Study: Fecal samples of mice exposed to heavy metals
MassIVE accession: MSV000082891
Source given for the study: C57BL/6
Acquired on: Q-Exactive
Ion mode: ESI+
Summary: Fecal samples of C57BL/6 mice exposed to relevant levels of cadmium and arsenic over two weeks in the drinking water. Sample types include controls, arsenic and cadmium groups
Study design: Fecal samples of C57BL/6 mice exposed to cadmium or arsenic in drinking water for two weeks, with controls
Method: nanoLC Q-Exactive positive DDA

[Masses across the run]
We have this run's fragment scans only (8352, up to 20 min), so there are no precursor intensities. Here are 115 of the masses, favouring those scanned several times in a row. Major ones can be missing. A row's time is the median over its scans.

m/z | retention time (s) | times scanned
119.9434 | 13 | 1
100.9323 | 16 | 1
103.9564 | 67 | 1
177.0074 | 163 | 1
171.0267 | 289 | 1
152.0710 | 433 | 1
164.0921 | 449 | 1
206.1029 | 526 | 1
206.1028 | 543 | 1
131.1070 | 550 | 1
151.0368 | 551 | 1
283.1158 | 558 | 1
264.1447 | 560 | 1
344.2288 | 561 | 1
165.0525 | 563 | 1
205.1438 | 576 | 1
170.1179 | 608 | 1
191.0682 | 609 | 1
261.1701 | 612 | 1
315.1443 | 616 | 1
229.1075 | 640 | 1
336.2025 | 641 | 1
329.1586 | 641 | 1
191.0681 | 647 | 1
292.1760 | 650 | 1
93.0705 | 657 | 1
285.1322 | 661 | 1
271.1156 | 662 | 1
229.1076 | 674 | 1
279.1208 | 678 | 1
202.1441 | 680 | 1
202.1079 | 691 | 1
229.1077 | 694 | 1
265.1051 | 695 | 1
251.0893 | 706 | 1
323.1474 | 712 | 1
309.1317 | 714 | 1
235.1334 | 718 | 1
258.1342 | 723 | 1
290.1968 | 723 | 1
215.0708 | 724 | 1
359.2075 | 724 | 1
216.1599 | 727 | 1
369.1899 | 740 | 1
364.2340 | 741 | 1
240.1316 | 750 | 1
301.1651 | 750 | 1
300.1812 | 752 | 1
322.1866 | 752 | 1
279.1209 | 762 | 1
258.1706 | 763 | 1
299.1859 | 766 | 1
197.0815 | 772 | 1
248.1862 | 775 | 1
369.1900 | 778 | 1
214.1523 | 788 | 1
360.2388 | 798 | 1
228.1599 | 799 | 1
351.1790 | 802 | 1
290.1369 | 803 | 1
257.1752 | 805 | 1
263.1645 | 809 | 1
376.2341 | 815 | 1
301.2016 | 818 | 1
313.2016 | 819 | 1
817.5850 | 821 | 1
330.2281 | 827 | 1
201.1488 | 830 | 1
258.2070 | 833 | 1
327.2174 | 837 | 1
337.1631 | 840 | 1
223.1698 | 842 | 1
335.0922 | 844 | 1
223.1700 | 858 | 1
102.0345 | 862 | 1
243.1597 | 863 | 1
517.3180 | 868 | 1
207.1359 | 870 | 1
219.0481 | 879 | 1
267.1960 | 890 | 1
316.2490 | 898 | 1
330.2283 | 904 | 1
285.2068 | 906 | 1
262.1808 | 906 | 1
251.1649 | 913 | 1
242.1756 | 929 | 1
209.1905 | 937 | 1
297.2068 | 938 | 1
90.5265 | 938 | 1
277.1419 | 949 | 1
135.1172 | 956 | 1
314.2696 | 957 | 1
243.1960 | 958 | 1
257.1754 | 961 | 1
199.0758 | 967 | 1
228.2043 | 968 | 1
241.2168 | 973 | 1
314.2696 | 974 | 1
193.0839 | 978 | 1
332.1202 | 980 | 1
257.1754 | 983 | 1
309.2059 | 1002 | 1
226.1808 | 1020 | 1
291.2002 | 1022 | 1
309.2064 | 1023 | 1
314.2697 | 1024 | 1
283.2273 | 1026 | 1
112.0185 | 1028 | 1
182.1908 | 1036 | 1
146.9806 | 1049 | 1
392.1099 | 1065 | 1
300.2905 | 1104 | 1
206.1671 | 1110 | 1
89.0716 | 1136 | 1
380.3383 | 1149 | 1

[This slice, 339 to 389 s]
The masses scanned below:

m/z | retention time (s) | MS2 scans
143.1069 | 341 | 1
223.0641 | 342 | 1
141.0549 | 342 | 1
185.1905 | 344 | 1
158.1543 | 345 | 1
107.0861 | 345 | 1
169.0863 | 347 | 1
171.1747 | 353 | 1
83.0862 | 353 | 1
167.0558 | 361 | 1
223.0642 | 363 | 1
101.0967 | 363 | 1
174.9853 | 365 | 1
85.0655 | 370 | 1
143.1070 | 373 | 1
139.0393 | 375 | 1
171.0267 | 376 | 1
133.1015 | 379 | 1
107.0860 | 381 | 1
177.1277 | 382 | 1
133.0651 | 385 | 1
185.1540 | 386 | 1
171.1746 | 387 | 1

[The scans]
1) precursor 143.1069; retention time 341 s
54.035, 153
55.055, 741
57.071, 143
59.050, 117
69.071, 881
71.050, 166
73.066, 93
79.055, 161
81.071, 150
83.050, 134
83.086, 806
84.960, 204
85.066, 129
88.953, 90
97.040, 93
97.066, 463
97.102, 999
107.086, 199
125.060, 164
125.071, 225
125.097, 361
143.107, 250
Likely formula C8H14O2 ([M+H]+, ion C8H15O2+).
Assigned peaks:
- m/z 55.055 C4H7+
- m/z 57.071 C4H9+
- m/z 59.050 C3H7O+
- m/z 69.071 C5H9+
- m/z 71.050 C4H7O+
- m/z 73.066 C4H9O+
- m/z 79.055 C6H7+
- m/z 81.071 C6H9+
- m/z 83.050 C5H7O+
- m/z 83.086 C6H11+
- m/z 85.066 C5H9O+
- m/z 97.066 C6H9O+
- m/z 97.102 C7H13+
- m/z 107.086 C8H11+
- m/z 125.097 C8H13O+
- m/z 143.107 C8H15O2+ (precursor)

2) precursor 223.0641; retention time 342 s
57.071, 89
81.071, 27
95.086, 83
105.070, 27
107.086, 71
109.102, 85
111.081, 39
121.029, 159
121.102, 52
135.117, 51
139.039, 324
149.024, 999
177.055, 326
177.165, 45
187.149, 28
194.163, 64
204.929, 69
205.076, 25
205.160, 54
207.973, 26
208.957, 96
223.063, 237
Fragments with one fitting formula: 107.086 C8H11+, 95.086 C7H11+, 57.071 C4H9+.

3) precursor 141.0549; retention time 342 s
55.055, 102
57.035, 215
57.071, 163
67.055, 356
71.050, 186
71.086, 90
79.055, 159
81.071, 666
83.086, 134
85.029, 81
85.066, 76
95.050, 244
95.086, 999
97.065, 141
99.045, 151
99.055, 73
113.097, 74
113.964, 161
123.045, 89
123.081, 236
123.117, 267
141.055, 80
Composition C7H9O3+; not identified further.
Assigned peaks:
- m/z 55.055 C4H7+
- m/z 57.035 C3H5O+
- m/z 57.071 C4H9+
- m/z 67.055 C5H7+
- m/z 71.050 C4H7O+
- m/z 79.055 C6H7+
- m/z 85.029 C4H5O2+
- m/z 85.066 C5H9O+
- m/z 95.050 C6H7O+
- m/z 97.065 C6H9O+
- m/z 99.045 C5H7O2+
- m/z 123.045 C7H7O2+
- m/z 141.055 C7H9O3+ (precursor)

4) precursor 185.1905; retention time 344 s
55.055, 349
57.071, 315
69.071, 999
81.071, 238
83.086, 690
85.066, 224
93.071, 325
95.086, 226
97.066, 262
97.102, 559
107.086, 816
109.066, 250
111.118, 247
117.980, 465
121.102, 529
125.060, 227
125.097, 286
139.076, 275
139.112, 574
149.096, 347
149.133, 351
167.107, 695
Likely formula C12H24O ([M+H]+, ion C12H25O+). Much of the strong signal is not assigned to this ion.

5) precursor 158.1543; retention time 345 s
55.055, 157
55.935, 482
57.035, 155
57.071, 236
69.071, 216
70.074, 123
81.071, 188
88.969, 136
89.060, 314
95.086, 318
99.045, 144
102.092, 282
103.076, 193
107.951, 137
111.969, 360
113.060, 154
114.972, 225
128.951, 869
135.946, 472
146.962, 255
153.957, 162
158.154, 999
Ion formula probably C9H20NO+. Much of the strong signal is not assigned to this ion.

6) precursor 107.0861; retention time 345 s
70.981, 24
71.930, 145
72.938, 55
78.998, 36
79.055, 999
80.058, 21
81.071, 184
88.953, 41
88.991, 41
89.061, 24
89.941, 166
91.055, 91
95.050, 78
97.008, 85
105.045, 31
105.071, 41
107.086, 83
Ion formula probably C8H11+. This spectrum alone may not be enough to confirm it.
Assigned peaks:
- m/z 79.055 C6H7+
- m/z 81.071 C6H9+
- m/z 91.055 C7H7+
- m/z 107.086 C8H11+ (precursor)

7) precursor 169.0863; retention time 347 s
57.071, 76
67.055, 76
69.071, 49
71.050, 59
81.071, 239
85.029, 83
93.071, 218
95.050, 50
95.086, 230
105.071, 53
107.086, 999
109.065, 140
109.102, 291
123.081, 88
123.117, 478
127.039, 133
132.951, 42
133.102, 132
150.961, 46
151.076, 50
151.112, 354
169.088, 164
Likely formula C9H12O3 ([M+H]+, ion C9H13O3+).
Assigned peaks:
- m/z 57.071 C4H9+
- m/z 67.055 C5H7+
- m/z 69.071 C5H9+
- m/z 71.050 C4H7O+
- m/z 81.071 C6H9+
- m/z 85.029 C4H5O2+
- m/z 93.071 C7H9+
- m/z 95.050 C6H7O+
- m/z 95.086 C7H11+
- m/z 105.071 C8H9+
- m/z 107.086 C8H11+
- m/z 109.065 C7H9O+
- m/z 127.039 C6H7O3+
- m/z 151.076 C9H11O2+
- m/z 169.088 C9H13O3+ (precursor)

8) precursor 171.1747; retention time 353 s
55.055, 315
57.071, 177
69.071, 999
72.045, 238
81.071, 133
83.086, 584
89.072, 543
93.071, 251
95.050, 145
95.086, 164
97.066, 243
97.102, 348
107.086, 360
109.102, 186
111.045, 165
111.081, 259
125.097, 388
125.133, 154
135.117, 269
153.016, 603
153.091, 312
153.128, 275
Likely formula C11H22O ([M+H]+, ion C11H23O+).

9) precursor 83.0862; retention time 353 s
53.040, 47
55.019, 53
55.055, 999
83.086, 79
Ion formula probably C6H11+.
Assigned peaks:
- m/z 53.040 C4H5+
- m/z 55.055 C4H7+
- m/z 83.086 C6H11+ (precursor)

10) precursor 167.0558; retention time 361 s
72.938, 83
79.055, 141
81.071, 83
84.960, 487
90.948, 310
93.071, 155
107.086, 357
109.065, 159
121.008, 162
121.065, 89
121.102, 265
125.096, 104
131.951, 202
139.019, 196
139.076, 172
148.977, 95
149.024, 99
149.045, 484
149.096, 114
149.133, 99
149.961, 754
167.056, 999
Ion formula probably C5H11O6+. Another ion of the same compound would help confirm this. Much of the strong signal is not assigned to this ion.

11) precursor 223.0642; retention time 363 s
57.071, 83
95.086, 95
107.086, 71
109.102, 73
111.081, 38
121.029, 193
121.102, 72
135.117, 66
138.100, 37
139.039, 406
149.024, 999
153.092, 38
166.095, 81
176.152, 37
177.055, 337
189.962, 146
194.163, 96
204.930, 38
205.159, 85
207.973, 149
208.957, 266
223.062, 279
Fragments with one fitting formula: 107.086 C8H11+, 95.086 C7H11+, 57.071 C4H9+.

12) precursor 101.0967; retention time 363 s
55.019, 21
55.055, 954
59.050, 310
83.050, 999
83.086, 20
Likely formula C6H12O ([M+H]+, ion C6H13O+).
Ranked candidates for C6H12O [M+H]+:
- 3-Hexen-1-ol, CCC=CCCO: 27%
- 1-hexen-3-ol, C=CC(O)CCC: 7%
- Methyl isobutyl ketone, CC(=O)CC(C)C: 6%
- 3-Methyl-1-penten-3-ol, C=CC(C)(O)CC: 5%
- other: 55%
Assigned peaks:
- m/z 55.055 C4H7+
- m/z 59.050 C3H7O+

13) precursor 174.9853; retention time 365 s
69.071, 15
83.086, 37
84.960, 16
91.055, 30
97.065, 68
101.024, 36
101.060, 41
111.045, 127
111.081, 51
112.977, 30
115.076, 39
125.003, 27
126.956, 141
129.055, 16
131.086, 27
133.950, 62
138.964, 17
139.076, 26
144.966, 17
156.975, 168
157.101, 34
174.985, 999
Precursor loses H2O to 156.975.

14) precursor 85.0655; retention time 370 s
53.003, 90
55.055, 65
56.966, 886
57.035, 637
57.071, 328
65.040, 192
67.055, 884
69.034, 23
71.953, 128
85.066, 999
Likely formula C5H8O ([M+H]+, ion C5H9O+).
Ranked candidates for C5H8O [M+H]+:
- Cyclopentanone, O=C1CCCC1: 25%
- other: 75%
Assigned peaks:
- m/z 55.055 C4H7+
- m/z 57.035 C3H5O+
- m/z 57.071 C4H9+
- m/z 67.055 C5H7+
- m/z 85.066 C5H9O+ (precursor)

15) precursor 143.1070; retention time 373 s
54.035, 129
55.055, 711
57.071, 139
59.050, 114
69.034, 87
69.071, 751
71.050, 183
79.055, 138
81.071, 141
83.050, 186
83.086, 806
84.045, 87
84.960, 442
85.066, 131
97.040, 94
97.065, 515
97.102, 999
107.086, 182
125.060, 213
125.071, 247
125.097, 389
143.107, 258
Likely formula C8H14O2 ([M+H]+, ion C8H15O2+).
Assigned peaks:
- m/z 55.055 C4H7+
- m/z 57.071 C4H9+
- m/z 59.050 C3H7O+
- m/z 69.034 C4H5O+
- m/z 69.071 C5H9+
- m/z 71.050 C4H7O+
- m/z 79.055 C6H7+
- m/z 81.071 C6H9+
- m/z 83.050 C5H7O+
- m/z 83.086 C6H11+
- m/z 85.066 C5H9O+
- m/z 97.065 C6H9O+
- m/z 97.102 C7H13+
- m/z 107.086 C8H11+
- m/z 125.097 C8H13O+
- m/z 143.107 C8H15O2+ (precursor)

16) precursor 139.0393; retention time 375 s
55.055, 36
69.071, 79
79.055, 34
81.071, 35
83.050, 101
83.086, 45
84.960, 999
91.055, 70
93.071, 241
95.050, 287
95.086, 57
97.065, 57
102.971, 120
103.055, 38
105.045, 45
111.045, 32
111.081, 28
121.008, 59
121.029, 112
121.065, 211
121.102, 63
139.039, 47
Likely formula C7H6O3 ([M+H]+, ion C7H7O3+). Much of the strong signal is not assigned to this ion.

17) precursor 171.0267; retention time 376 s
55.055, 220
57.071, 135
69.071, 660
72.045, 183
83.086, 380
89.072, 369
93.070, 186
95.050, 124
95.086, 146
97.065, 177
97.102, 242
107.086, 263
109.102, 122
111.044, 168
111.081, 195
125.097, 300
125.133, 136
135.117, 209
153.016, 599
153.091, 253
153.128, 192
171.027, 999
Ion formula probably C5H8NaO5+. Much of the strong signal is not assigned to this ion.

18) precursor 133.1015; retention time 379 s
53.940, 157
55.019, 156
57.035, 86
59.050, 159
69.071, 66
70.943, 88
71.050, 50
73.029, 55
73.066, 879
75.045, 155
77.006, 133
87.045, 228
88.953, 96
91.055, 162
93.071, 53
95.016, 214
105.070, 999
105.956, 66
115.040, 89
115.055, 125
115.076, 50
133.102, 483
Composition C10H13+; not identified further.

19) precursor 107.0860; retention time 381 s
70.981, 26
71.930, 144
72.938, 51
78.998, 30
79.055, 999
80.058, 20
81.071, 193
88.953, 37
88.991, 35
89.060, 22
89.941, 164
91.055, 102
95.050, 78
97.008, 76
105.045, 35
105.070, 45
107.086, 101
Ion formula probably C8H11+.
Assigned peaks:
- m/z 79.055 C6H7+
- m/z 81.071 C6H9+
- m/z 91.055 C7H7+
- m/z 107.086 C8H11+ (precursor)

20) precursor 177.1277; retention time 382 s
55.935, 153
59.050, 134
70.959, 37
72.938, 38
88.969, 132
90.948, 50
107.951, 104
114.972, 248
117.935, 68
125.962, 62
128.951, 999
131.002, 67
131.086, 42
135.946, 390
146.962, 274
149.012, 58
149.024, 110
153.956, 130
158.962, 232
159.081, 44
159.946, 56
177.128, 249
Ion formula probably C12H17O+. This spectrum alone may not be enough to confirm it. Much of the strong signal is not assigned to this ion.

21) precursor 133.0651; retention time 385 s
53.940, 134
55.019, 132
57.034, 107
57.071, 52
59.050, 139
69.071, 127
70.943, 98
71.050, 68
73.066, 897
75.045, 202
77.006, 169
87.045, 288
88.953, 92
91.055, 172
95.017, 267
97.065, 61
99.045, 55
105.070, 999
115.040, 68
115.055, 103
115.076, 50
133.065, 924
Composition C9H9O+; not identified further.

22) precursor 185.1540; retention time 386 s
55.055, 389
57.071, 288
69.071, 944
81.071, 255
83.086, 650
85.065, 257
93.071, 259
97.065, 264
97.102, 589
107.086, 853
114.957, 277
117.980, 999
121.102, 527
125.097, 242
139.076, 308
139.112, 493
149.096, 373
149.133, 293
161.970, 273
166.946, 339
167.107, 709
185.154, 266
Likely formula C11H20O2 ([M+H]+, ion C11H21O2+).
Assigned peaks:
- m/z 55.055 C4H7+
- m/z 57.071 C4H9+
- m/z 69.071 C5H9+
- m/z 81.071 C6H9+
- m/z 83.086 C6H11+
- m/z 85.065 C5H9O+
- m/z 93.071 C7H9+
- m/z 97.065 C6H9O+
- m/z 97.102 C7H13+
- m/z 107.086 C8H11+
- m/z 121.102 C9H13+
- m/z 125.097 C8H13O+
- m/z 139.112 C9H15O+
- m/z 149.133 C11H17+
- m/z 185.154 C11H21O2+ (precursor)

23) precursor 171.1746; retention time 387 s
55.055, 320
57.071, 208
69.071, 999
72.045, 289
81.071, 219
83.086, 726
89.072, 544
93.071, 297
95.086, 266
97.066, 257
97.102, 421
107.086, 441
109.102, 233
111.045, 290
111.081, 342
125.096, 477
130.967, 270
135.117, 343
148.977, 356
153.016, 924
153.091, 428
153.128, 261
Ion formula probably C11H23O+. This spectrum alone may not be enough to confirm it.

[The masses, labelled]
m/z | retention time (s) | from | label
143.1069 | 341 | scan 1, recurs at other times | probably C8H14O2 [M+H]+ (perhaps background, or a peak's tail)
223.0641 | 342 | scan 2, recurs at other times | not assigned (perhaps background, or a peak's tail)
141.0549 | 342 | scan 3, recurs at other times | C7H9O3+ (perhaps background, or a peak's tail)
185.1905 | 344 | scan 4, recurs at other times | probably C12H24O [M+H]+ (the spectrum may be mixed) (perhaps background, or a peak's tail)
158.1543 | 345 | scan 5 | tentatively C9H20NO+ (the spectrum may be mixed)
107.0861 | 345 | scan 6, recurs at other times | tentatively C8H11+ (perhaps background, or a peak's tail)
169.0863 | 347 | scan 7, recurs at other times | probably C9H12O3 [M+H]+ (perhaps background, or a peak's tail)
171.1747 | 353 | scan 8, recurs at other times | probably C11H22O [M+H]+ (perhaps background, or a peak's tail)
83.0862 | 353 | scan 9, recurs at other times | tentatively C6H11+ (perhaps background, or a peak's tail)
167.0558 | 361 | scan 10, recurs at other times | tentatively C5H11O6+ (the spectrum may be mixed) (perhaps background, or a peak's tail)
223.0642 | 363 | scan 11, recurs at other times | not assigned (perhaps background, or a peak's tail)
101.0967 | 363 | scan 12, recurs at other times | probably C6H12O [M+H]+ (perhaps background, or a peak's tail)
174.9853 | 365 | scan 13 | not assigned
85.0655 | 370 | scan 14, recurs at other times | probably C5H8O [M+H]+ (perhaps background, or a peak's tail)
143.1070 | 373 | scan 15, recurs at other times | probably C8H14O2 [M+H]+ (perhaps background, or a peak's tail)
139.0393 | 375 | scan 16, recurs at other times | probably C7H6O3 [M+H]+ (the spectrum may be mixed) (perhaps background, or a peak's tail)
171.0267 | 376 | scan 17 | tentatively C5H8NaO5+ (the spectrum may be mixed)
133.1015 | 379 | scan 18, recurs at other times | probably C10H13+ (perhaps background, or a peak's tail)
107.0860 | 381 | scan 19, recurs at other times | tentatively C8H11+ (perhaps background, or a peak's tail)
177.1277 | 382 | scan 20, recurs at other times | tentatively C12H17O+ (the spectrum may be mixed) (perhaps background, or a peak's tail)
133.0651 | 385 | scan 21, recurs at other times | probably C9H9O+ (perhaps background, or a peak's tail)
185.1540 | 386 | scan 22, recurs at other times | probably C11H20O2 [M+H]+ (perhaps background, or a peak's tail)
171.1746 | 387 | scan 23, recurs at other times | tentatively C11H23O+ (perhaps background, or a peak's tail)